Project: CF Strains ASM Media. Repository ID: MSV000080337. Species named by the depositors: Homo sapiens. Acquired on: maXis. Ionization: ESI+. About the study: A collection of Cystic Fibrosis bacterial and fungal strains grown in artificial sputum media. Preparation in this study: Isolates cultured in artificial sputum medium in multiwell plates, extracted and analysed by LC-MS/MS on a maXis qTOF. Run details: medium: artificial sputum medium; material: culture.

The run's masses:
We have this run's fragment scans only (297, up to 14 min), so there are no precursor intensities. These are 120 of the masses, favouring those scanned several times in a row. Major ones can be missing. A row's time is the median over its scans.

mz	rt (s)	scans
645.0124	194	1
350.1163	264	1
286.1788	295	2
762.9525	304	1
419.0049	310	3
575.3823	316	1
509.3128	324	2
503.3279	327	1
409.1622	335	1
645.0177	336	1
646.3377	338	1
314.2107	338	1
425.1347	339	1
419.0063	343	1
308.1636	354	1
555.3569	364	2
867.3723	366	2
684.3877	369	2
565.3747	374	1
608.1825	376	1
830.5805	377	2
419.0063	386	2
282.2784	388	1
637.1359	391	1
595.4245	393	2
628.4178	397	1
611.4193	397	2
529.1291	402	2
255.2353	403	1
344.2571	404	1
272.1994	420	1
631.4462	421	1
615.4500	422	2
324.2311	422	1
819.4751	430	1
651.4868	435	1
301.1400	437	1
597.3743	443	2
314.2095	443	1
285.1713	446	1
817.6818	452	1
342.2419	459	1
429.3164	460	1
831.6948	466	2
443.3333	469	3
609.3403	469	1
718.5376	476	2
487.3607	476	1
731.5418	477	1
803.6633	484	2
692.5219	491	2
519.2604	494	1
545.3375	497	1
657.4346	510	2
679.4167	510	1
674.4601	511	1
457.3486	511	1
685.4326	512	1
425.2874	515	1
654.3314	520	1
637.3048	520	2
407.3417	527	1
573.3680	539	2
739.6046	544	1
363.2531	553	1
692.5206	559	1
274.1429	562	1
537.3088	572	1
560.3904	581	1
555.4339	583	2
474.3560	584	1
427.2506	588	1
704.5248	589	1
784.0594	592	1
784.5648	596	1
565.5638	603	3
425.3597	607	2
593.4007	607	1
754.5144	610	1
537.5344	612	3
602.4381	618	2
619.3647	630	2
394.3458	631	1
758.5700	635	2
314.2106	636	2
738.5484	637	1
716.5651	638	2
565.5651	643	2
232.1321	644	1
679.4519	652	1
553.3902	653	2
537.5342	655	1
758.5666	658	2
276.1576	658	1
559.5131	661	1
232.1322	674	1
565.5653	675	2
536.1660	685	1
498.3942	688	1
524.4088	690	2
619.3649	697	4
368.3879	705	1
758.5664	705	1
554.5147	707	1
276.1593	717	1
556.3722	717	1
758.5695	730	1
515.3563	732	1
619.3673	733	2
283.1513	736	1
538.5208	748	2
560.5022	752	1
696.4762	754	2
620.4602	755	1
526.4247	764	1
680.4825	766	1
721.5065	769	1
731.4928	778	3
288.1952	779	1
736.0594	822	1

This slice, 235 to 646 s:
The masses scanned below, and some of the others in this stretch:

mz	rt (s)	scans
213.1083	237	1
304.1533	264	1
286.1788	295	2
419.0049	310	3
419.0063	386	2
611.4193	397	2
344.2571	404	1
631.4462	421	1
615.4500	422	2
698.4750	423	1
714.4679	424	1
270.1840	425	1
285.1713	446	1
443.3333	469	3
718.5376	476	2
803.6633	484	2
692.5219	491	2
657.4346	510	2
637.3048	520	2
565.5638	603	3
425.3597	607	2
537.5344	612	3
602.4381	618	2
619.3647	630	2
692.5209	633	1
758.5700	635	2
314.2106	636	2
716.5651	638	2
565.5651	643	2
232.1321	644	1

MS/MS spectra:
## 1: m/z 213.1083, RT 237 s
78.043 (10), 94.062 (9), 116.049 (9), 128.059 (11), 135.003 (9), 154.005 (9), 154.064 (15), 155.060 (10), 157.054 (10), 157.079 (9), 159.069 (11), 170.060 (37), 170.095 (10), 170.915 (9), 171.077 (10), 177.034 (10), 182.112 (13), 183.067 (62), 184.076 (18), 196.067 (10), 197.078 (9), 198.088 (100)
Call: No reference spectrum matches. Formula: undetermined.

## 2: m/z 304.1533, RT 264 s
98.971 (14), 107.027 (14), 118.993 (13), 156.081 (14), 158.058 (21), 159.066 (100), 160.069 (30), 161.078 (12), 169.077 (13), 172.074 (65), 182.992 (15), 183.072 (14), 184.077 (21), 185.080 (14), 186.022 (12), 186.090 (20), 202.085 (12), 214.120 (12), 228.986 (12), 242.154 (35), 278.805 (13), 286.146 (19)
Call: Best ion formula, uncertain: C17H22NO4+.
Fragment ions: 286.146 C17H20NO3+ | 242.154 C16H20NO+ | 202.085 C12H12NO2+ | 186.090 C12H12NO+ | 185.080 C9H13O4+ | 184.077 C12H10NO+ | 159.066 C7H11O4+ | 156.081 C11H10N+

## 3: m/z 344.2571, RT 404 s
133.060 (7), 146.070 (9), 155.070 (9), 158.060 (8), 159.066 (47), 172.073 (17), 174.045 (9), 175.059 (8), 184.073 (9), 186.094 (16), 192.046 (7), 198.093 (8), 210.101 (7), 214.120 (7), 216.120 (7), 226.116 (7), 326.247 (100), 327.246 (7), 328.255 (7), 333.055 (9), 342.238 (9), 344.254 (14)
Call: Best ion formula, uncertain: C22H34NO2+.
Fragment ions: 326.247 C22H32NO+ | 158.060 C10H8NO+

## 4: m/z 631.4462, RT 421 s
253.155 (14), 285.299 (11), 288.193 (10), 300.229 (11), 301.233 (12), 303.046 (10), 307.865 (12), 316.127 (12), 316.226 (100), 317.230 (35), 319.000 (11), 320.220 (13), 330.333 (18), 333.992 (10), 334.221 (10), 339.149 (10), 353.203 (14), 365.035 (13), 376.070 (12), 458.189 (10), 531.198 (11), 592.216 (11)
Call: Best ion formula, uncertain: C40H59N2O4+. This ion alone may not settle the call. Much of the strong signal is not assigned to this ion.

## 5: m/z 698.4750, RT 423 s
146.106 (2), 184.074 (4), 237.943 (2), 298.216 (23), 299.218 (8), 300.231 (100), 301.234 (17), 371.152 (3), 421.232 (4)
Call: Best ion formula, uncertain: C38H69NO8P+.
Fragment ions: 421.232 C20H38O7P+ | 300.231 C20H30NO+

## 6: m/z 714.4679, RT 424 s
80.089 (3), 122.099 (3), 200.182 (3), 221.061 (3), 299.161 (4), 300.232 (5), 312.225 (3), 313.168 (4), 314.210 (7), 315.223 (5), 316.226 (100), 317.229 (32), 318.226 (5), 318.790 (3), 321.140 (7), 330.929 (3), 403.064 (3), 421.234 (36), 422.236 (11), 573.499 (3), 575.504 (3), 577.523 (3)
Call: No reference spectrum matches. Tentative formulas, best first: C38H69NO9P+ 0.10.

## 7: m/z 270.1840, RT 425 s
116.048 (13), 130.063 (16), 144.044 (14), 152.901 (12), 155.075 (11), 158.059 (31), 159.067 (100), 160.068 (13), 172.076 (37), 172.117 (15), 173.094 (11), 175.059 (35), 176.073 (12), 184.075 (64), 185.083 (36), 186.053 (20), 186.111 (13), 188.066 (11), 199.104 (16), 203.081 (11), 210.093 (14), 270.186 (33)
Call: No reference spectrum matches. Tentative formulas, best first: C18H24NO+ 0.57. The first would be C18H23NO as [M+H]+. Under C18H24NO+: assigned ions: 184.075 C12H10NO+, 172.076 C11H10NO+, 158.059 C10H8NO+, 144.044 C9H6NO+, 116.048 C8H6N+.

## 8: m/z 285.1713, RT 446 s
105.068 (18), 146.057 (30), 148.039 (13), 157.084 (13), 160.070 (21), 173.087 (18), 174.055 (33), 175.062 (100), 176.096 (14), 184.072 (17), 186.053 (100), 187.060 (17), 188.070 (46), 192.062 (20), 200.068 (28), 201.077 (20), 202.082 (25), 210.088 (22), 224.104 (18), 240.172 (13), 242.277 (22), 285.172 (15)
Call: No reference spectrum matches. Tentative formulas, best first: C16H21N4O+ 0.35.

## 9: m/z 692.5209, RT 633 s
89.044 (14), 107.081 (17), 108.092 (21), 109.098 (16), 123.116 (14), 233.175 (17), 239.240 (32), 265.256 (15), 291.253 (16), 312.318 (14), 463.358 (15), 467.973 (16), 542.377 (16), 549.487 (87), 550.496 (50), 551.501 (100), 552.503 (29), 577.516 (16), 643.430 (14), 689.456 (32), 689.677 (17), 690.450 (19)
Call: Best ion formula, uncertain: C37H75NO8P+.

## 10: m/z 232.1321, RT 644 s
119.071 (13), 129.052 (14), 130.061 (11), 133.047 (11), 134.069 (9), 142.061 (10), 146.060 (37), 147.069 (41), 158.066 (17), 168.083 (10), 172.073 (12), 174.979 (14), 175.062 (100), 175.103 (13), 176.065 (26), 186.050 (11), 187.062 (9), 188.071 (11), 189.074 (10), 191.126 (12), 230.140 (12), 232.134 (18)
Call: Likely formula C14H17NO2 ([M+H]+, ion C14H18NO2+).

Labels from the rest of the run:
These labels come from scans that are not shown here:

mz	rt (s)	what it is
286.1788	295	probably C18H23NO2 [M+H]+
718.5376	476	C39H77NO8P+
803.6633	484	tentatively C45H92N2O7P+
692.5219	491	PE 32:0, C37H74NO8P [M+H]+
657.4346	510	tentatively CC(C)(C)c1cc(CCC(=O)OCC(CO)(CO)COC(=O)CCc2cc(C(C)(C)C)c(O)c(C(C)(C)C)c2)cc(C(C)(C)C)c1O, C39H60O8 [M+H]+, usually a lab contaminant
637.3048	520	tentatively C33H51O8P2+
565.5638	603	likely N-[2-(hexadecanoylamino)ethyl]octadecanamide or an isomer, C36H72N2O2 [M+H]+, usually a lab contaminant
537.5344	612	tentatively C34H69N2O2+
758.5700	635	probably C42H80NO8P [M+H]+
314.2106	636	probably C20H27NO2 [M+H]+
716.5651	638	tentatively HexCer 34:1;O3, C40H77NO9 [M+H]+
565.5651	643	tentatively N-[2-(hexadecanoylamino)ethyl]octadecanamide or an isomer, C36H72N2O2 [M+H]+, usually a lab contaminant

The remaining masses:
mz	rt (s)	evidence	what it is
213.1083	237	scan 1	not assigned
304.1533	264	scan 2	tentatively C17H22NO4+
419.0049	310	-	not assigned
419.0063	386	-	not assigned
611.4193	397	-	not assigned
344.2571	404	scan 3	tentatively C22H34NO2+
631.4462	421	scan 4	tentatively C40H59N2O4+ (the spectrum may be mixed)
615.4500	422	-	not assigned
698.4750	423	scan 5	tentatively C38H69NO8P+
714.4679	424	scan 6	not assigned
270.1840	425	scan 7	not assigned
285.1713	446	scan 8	not assigned
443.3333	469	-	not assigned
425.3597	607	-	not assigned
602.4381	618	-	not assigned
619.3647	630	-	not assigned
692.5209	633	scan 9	tentatively C37H75NO8P+
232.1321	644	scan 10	probably C14H17NO2 [M+H]+